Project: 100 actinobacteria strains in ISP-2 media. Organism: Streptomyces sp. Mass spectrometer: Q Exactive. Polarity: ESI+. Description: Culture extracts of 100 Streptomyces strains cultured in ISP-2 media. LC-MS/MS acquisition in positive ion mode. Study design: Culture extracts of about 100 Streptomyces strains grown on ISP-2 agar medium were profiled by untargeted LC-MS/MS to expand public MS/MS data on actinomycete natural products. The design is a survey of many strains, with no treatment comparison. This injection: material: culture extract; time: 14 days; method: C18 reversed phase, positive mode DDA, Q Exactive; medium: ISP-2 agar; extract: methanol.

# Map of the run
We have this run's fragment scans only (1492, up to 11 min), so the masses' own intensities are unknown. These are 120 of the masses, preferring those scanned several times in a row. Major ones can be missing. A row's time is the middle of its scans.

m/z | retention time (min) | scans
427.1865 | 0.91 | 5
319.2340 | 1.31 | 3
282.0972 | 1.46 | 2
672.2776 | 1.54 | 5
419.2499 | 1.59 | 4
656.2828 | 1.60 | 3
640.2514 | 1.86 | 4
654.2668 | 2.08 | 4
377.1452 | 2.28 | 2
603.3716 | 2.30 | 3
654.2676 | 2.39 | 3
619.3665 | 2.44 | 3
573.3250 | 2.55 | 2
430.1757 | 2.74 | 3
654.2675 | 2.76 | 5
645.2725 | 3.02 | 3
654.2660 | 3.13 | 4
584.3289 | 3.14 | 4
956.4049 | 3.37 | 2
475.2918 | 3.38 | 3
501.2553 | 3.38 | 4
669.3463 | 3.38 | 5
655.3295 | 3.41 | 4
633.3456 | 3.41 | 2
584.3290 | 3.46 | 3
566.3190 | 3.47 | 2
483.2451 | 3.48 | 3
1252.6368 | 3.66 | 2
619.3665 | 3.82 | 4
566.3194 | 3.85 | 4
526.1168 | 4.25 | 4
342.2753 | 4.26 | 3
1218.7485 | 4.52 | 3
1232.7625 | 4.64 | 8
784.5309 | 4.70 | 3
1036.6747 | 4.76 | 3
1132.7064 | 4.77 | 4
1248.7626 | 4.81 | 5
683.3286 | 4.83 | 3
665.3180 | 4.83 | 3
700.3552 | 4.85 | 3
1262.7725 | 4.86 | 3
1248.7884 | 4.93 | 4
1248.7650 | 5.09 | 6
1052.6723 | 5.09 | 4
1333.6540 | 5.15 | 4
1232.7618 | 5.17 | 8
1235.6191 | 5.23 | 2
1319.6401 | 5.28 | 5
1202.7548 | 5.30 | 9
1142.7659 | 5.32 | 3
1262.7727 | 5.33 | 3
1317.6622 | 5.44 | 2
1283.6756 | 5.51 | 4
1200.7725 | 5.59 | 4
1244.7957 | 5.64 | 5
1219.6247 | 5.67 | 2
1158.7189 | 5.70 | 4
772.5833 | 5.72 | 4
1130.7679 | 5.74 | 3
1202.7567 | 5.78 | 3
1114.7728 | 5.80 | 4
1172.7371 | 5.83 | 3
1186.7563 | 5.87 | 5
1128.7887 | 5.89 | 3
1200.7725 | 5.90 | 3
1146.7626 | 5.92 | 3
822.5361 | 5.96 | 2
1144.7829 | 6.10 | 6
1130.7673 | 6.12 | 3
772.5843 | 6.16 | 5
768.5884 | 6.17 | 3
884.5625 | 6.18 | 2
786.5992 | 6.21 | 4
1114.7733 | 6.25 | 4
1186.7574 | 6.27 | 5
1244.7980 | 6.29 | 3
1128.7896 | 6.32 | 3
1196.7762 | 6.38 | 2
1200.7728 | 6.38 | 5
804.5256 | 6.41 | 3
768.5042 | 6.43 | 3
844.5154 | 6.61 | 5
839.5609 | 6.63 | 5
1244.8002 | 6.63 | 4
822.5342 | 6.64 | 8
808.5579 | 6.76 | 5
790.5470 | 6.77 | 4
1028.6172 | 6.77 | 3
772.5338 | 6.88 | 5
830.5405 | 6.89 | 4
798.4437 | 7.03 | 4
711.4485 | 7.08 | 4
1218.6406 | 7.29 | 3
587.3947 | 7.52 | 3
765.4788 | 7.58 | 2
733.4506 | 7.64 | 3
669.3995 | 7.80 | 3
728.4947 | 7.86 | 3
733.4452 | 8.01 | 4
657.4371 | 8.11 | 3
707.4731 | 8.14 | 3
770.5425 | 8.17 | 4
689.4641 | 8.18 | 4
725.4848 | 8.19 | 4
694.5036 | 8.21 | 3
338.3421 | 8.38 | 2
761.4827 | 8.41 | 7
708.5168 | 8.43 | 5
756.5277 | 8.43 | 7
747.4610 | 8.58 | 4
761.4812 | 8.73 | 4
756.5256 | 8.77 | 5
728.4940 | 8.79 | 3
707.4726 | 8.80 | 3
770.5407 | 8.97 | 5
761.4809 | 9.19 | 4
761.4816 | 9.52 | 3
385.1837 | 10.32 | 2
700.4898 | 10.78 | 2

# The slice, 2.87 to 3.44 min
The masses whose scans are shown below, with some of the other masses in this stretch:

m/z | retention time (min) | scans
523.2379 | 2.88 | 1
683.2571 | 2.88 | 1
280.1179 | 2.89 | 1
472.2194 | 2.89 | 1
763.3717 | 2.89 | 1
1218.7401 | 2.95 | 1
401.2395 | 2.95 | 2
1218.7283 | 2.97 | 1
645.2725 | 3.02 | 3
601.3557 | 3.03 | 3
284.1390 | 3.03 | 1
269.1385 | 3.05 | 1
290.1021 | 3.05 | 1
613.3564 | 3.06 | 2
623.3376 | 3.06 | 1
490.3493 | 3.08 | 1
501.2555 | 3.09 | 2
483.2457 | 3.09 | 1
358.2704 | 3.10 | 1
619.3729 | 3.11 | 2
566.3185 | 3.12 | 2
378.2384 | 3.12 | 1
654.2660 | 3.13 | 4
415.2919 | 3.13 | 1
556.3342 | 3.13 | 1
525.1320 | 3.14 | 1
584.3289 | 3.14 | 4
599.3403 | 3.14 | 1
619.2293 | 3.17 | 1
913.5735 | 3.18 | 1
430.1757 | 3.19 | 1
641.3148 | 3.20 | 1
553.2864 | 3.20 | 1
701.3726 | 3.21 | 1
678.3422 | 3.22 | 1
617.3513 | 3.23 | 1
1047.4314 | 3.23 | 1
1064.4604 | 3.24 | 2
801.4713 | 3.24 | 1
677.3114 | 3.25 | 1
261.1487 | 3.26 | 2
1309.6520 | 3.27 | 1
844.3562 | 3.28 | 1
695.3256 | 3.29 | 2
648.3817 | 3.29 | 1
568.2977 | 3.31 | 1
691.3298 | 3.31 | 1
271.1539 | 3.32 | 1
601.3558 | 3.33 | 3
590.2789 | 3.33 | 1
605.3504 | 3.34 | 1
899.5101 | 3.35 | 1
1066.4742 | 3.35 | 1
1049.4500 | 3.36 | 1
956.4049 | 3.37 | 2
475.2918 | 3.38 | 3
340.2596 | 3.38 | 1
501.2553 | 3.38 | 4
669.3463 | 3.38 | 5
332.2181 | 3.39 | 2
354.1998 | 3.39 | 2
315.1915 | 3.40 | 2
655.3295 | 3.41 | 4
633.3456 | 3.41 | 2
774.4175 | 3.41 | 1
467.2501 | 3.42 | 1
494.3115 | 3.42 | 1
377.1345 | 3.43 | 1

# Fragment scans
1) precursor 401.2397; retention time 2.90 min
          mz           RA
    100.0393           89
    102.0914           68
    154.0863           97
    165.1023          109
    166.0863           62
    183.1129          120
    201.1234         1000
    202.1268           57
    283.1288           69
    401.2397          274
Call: Fragments: 201.1234 C9H17N2O3+, 183.1129 C9H15N2O2+, 165.1023 C9H13N2O+. [M+H]+, C18H32N4O6, O=C1CCC(=O)N(O)CCCCCNC(=O)CCC(=O)N(O)CCCCCN1, Bisucaberin [level 2]

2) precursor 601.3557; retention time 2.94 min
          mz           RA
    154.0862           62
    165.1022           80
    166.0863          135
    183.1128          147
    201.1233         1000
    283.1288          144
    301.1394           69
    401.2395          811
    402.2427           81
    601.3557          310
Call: deferrioxamine E, C27H48N6O9, [M+H]+, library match (level 2). SMILES O=C1CCC(=O)N(O)CCCCCNC(=O)CCC(=O)N(O)CCCCCNC(=O)CCC(=O)N(O)CCCCCN1

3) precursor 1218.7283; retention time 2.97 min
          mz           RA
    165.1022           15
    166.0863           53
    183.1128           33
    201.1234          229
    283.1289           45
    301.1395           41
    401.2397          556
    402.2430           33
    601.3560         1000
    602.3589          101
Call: Composition C54H100N13O18+; not identified further. This ion alone may not settle the call. Much of the strong signal is not assigned to this ion.

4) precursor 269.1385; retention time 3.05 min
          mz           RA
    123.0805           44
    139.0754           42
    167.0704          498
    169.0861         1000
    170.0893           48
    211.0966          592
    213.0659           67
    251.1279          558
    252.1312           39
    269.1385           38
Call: Assigned product ions: 251.1279 C14H19O4+, 211.0966 C11H15O4+, 169.0861 C9H13O3+, 167.0704 C9H11O3+. Composition C14H21O5+; not identified further.

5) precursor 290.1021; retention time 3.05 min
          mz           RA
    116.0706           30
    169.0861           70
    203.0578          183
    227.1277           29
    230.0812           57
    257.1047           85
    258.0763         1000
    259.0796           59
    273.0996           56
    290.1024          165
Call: Ion C15H16NO5+, likely [M+H]+ of C15H15NO5; structure open.
Candidates for C15H15NO5 [M+H]+, with the chance of each:
  COC(=O)C1=C(O)C(=Cc2cccc(OC)c2O)N=C1C 4%
  COC(=O)C1=C(C)NC(=Cc2ccc(O)c(OC)c2)C1=O 3%
  COC(=O)C1=C(O)C(=Cc2ccc(O)c(OC)c2)N=C1C 3%
  not listed 90%

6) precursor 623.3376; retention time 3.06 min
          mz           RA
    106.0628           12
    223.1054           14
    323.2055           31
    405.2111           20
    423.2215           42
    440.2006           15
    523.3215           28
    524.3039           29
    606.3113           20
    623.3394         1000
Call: Precursor loses NH3 to 606.3113. Likely deferrioxamine E, O=C1CCC(O)=NCCCCCN(O)C(=O)CCC(O)=NCCCCCN(O)C(=O)CCC(O)=NCCCCCN1O (C27H48N6O9, [M+Na]+). Likely class: Macrolactams. This ion alone may not settle the call.

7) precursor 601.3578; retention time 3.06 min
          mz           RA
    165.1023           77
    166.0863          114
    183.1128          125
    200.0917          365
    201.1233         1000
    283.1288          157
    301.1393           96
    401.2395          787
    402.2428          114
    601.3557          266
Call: Peaks explained: 401.2395 C18H33N4O6+, 283.1288 C13H19N2O5+, 201.1233 C9H17N2O3+, 183.1128 C9H15N2O2+. deferrioxamine E, C27H48N6O9, [M+H]+, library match (level 2). SMILES O=C1CCC(=O)N(O)CCCCCNC(=O)CCC(=O)N(O)CCCCCNC(=O)CCC(=O)N(O)CCCCCN1

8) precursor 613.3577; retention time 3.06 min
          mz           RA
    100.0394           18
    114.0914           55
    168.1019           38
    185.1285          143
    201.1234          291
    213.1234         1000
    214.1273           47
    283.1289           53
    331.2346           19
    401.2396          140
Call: Ion C28H49N6O9+, likely [M+H]+ of C28H48N6O9; structure open.

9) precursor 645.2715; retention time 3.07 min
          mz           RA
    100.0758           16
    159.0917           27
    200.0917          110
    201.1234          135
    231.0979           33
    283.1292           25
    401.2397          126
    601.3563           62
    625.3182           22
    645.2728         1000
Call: Low-mass fragments fit 159.0917 C10H11N2+, 100.0758 C5H10NO+. Often a marker: 159.0917 (tryptophan immonium); isomers are possible.

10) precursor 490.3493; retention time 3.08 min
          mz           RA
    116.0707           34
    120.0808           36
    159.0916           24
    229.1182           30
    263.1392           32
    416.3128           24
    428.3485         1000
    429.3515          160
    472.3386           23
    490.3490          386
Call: Tentative formulas, best first: C24H48N3O7+ 0.31.

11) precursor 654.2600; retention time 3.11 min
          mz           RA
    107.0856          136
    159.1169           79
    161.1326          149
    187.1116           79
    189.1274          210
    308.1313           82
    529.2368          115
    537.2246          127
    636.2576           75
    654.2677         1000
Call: Low-mass fragments fit 161.1326 C12H17+, 159.1169 C12H15+, 107.0856 C8H11+.

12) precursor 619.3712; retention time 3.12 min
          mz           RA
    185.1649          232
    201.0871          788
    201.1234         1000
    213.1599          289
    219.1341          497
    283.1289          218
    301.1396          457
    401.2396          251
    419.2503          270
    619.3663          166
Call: Tentative formulas, best first: C32H51N4O8+ 0.16.

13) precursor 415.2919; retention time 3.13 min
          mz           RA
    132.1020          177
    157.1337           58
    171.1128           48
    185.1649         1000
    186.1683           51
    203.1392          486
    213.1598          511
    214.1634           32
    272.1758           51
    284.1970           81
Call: Ion C20H39N4O5+, likely [M+H]+ of C20H38N4O5; structure open.
Candidates for C20H38N4O5 [M+H]+, with the chance of each:
  CC(C)CC(NC(=O)C(C)NC(=O)C(CC(C)C)NC(=O)C(N)C(C)C)C(=O)O 4%
  CCC(C)C(N)C(=O)NC(C(=O)NC(C)C(=O)NC(CC(C)C)C(=O)O)C(C)C (in silico) 3%
  CC(C)CC(N)C(=O)NC(C(=O)NC(C)C(=O)NC(CC(C)C)C(=O)O)C(C)C (in silico) 3%
  CCC(C)C(N)C(=O)NC(C(=O)NC(C)C(=O)NC(C(=O)O)C(C)CC)C(C)C (in silico) 3%
  not listed 87%

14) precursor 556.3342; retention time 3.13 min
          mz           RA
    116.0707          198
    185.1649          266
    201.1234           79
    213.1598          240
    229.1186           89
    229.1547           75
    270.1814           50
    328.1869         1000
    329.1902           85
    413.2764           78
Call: Peaks explained: 328.1869 C15H26N3O5+, 185.1649 C10H21N2O+. Ion C26H46N5O8+, likely [M+H]+ of C26H45N5O8; structure open.

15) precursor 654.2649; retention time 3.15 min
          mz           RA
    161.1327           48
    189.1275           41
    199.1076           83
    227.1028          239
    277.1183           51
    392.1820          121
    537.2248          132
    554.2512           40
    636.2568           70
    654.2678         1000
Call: Peaks explained: 636.2568 C33H37F2N5O4P+, 189.1275 C13H17O+, 161.1327 C12H17+. Formula only (level 4): C33H38F2N5O5P, [M+H]+.

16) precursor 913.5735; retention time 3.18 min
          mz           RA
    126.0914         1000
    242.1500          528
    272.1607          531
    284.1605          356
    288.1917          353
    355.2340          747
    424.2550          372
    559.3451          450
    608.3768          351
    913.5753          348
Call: Low-mass fragments fit 126.0914 C7H12NO+.

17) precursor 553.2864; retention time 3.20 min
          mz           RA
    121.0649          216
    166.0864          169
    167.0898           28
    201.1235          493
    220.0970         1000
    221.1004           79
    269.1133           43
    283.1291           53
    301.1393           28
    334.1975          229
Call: Low-mass fragments fit 166.0864 C9H12NO2+, 121.0649 C8H9O+. Tentative formulas, best first: C26H41N4O9+ 0.15.

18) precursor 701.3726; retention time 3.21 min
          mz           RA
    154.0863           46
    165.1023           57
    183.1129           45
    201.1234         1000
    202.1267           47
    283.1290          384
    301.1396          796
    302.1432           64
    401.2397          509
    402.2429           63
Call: Assigned product ions: 401.2397 C18H33N4O6+, 301.1396 C13H21N2O6+, 283.1290 C13H19N2O5+, 201.1234 C9H17N2O3+, 165.1023 C9H13N2O+, 154.0863 C8H12NO2+. Ion formula probably C31H53N6O12+.

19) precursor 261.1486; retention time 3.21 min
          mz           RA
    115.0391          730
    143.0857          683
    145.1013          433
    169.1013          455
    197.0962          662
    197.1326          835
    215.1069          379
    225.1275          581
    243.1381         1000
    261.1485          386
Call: Fragment formulas: 243.1381 C16H19O2+, 225.1275 C16H17O+, 197.1326 C15H17+, 197.0962 C14H13O+, 143.0857 C11H11+, 115.0391 C5H7O3+. Composition C16H21O3+; not identified further.

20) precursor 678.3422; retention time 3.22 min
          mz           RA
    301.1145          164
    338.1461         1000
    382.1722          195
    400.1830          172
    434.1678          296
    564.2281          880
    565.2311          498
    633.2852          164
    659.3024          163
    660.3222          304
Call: Precursor loses C2H7N to 633.2852.

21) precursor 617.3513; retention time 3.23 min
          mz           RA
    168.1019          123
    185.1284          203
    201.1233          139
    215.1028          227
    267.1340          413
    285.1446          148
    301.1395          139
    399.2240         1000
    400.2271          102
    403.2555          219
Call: Peaks explained: 399.2240 C18H31N4O6+, 267.1340 C13H19N2O4+, 215.1028 C9H15N2O4+. Ion C27H49N6O10+, likely [M+H]+ of C27H48N6O10; structure open.

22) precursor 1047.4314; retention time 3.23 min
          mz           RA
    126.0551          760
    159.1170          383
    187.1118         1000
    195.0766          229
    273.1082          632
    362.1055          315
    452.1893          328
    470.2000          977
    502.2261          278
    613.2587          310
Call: Low-mass fragments fit 159.1170 C12H15+, 126.0551 C6H8NO2+.

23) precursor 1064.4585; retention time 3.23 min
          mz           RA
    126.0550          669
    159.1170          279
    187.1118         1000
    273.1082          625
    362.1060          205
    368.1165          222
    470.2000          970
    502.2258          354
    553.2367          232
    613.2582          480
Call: Low-mass fragments fit 159.1170 C12H15+, 126.0550 C6H8NO2+.

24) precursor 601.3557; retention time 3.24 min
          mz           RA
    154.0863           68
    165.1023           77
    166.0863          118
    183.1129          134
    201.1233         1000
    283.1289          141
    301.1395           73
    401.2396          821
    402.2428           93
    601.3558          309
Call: Peaks explained: 401.2396 C18H33N4O6+, 201.1233 C9H17N2O3+. [M+H]+ of deferrioxamine E (C27H48N6O9); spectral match. O=C1CCC(=O)N(O)CCCCCNC(=O)CCC(=O)N(O)CCCCCNC(=O)CCC(=O)N(O)CCCCCN1

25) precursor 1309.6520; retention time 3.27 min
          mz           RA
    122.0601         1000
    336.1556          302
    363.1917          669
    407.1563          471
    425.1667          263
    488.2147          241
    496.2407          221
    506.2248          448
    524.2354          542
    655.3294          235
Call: Low-mass fragments fit 122.0601 C7H8NO+.

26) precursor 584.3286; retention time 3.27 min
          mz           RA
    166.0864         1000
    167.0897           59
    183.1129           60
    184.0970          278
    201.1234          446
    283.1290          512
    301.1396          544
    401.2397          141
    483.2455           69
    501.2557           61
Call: Peaks explained: 301.1396 C13H21N2O6+, 166.0864 C9H12NO2+. Composition C27H46N5O9+; not identified further.

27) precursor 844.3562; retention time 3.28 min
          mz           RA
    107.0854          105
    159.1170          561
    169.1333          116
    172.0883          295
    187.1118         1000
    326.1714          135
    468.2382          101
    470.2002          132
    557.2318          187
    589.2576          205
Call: Low-mass fragments fit 169.1333 C9H17N2O+, 159.1170 C12H15+, 107.0854 C8H11+.

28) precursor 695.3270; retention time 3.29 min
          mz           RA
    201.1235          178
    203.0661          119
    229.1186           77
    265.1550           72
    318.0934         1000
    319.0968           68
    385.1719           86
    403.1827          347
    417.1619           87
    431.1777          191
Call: Fragments: 431.1777 C17H27N4O9+, 403.1827 C16H27N4O8+, 318.0934 C11H16N3O8+. Ion C31H47N6O12+, likely [M+H]+ of C31H46N6O12; structure open.

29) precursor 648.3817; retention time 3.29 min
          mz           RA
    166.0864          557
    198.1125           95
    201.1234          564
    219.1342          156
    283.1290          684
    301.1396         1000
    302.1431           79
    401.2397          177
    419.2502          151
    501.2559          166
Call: Low-mass fragments fit 166.0864 C9H12NO2+.

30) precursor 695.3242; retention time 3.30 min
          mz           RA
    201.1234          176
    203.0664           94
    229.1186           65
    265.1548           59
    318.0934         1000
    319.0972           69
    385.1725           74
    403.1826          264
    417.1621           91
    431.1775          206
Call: Ion C31H47N6O12+, likely [M+H]+ of C31H46N6O12; structure open.

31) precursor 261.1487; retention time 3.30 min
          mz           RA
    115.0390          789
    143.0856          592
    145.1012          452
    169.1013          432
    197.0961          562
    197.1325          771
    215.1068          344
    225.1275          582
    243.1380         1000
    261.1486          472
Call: Peaks explained: 243.1380 C16H19O2+, 197.1325 C15H17+, 143.0856 C11H11+, 115.0390 C5H7O3+. Composition C16H21O3+; not identified further.

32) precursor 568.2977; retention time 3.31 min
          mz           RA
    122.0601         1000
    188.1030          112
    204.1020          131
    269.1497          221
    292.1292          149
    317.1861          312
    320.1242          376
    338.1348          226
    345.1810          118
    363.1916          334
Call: Fragments: 363.1916 C19H27N2O5+, 320.1242 C15H18N3O5+, 317.1861 C18H25N2O3+, 122.0601 C7H8NO+. Ion C26H42N5O9+, likely [M+H]+ of C26H41N5O9; structure open.

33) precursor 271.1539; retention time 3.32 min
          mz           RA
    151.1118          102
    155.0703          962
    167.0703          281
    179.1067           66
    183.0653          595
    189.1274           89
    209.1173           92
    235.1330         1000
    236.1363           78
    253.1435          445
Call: Peaks explained: 253.1435 C14H21O4+, 235.1330 C14H19O3+, 183.0653 C9H11O4+, 155.0703 C8H11O3+. Composition C14H23O5+; not identified further.

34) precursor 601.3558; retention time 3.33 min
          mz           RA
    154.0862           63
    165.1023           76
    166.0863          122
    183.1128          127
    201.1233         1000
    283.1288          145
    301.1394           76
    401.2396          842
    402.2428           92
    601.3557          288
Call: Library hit: deferrioxamine E; C27H48N6O9; [M+H]+; O=C1CCC(=O)N(O)CCCCCNC(=O)CCC(=O)N(O)CCCCCNC(=O)CCC(=O)N(O)CCCCCN1.

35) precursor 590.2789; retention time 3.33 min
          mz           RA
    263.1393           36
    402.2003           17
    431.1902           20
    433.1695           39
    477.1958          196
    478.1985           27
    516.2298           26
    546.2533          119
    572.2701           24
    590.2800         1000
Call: Elutes with scan 32, and the two masses fit one molecule, C26H41N5O9, as [M+H]+ there and [M+Na]+ here. So this ion is probably C26H41N5NaO9+.

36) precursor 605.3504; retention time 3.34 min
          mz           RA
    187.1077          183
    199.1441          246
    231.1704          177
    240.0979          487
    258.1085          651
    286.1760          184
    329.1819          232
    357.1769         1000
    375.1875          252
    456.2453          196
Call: Ion formula probably C26H49N6O10+. This ion alone may not settle the call.

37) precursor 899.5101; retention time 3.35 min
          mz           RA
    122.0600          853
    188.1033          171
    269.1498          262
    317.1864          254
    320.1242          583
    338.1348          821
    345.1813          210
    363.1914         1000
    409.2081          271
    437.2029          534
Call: Low-mass fragments fit 122.0600 C7H8NO+.

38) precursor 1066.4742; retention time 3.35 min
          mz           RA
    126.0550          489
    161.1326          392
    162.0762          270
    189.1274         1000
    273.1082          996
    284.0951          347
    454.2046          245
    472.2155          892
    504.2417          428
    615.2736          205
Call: Low-mass fragments fit 162.0762 C6H12NO4+, 161.1326 C12H17+, 126.0550 C6H8NO2+.

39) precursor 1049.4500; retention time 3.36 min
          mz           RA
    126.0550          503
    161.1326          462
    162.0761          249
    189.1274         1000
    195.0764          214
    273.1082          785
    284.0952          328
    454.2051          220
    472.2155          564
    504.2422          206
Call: Low-mass fragments fit 162.0761 C6H12NO4+, 161.1326 C12H17+, 126.0550 C6H8NO2+.

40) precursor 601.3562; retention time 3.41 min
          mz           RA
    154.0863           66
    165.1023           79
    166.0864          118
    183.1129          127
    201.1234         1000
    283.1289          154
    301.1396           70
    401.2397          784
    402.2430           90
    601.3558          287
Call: Assigned product ions: 401.2397 C18H33N4O6+, 283.1289 C13H19N2O5+, 201.1234 C9H17N2O3+, 183.1129 C9H15N2O2+, 166.0864 C9H12NO2+, 165.1023 C9H13N2O+. Neutral formula C27H48N6O9 ([M+H]+); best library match deferrioxamine E, SMILES O=C1CCC(=O)N(O)CCCCCNC(=O)CCC(=O)N(O)CCCCCNC(=O)CCC(=O)N(O)CCCCCN1.

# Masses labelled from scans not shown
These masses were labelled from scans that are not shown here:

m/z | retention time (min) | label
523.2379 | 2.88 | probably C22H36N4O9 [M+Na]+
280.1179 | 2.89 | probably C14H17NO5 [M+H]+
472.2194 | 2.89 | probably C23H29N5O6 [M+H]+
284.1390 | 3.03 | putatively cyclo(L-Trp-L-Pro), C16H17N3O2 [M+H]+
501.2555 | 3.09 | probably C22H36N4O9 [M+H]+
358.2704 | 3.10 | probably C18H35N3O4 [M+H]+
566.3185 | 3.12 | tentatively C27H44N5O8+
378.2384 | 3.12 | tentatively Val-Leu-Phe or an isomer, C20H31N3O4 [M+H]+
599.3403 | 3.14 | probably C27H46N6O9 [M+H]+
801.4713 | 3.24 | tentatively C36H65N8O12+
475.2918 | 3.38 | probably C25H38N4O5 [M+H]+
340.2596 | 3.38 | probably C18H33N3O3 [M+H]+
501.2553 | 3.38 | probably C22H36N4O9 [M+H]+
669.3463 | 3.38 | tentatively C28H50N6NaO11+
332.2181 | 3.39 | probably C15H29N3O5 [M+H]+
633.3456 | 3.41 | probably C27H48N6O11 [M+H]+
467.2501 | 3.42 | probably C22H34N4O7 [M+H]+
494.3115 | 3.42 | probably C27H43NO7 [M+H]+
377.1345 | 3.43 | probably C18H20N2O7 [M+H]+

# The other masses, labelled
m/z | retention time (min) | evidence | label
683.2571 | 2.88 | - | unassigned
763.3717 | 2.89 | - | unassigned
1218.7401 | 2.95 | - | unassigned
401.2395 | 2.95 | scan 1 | putatively Bisucaberin, C18H32N4O6 [M+H]+
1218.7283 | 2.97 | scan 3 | probably C54H100N13O18+ (the spectrum may be mixed)
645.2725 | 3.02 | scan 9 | unassigned
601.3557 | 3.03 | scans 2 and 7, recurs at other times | putatively deferrioxamine E, C27H48N6O9 [M+H]+ (perhaps background, or a peak's tail)
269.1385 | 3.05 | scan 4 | C14H21O5+
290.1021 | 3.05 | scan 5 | probably C15H15NO5 [M+H]+
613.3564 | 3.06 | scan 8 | probably C28H48N6O9 [M+H]+
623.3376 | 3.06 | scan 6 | likely deferrioxamine E, C27H48N6O9 [M+Na]+
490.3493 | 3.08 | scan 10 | unassigned
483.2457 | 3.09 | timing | probably [M+H-H2O]+ of the molecule that gives 501.2555 (C22H36N4O9)
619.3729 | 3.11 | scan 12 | unassigned
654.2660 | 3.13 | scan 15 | probably C33H38F2N5O5P [M+H]+
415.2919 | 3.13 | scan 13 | probably C20H38N4O5 [M+H]+
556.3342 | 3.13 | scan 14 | probably C26H45N5O8 [M+H]+
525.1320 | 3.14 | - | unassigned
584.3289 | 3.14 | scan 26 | C27H46N5O9+
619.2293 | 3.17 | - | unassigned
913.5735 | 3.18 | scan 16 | unassigned
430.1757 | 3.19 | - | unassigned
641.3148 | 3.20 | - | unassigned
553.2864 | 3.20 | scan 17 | unassigned
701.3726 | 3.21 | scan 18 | tentatively C31H53N6O12+
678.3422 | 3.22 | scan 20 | unassigned
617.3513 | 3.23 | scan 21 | probably C27H48N6O10 [M+H]+
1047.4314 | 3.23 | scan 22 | unassigned
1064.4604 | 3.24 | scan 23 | unassigned
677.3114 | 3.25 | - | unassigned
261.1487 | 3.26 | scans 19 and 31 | C16H21O3+
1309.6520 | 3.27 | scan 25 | unassigned
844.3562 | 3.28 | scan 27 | unassigned
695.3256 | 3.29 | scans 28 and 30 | probably C31H46N6O12 [M+H]+
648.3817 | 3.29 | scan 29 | unassigned
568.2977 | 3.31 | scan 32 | probably C26H41N5O9 [M+H]+
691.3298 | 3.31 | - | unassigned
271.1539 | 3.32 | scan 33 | C14H23O5+
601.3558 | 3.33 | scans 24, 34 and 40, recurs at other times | putatively deferrioxamine E, C27H48N6O9 [M+H]+ (perhaps background, or a peak's tail)
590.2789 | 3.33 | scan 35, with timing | probably [M+Na]+ of the molecule that gives 568.2977 (C26H41N5O9)
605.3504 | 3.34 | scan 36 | tentatively C26H49N6O10+
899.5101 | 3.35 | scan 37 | unassigned
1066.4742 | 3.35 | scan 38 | unassigned
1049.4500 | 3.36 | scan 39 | unassigned
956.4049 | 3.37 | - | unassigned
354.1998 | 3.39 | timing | probably [M+Na]+ of the molecule that gives 332.2181 (C15H29N3O5)
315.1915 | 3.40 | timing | probably [M+H-NH3]+ of the molecule that gives 332.2181 (C15H29N3O5)
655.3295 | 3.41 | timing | probably [M+Na]+ of the molecule that gives 633.3456 (C27H48N6O11)
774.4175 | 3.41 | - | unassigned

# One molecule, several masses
- At 3.09 min, 2 masses probably come from one molecule, C22H36N4O9: 501.2555 [M+H]+ and 483.2457 [M+H-H2O]+.
- At 3.31 min, 2 masses probably come from one molecule, C26H41N5O9: 568.2977 [M+H]+ and 590.2789 [M+Na]+.
- At 3.39 min, 3 masses probably come from one molecule, C15H29N3O5: 332.2181 [M+H]+, 354.1998 [M+Na]+ and 315.1915 [M+H-NH3]+.
- At 3.41 min, 2 masses probably come from one molecule, C27H48N6O11: 633.3456 [M+H]+ and 655.3295 [M+Na]+.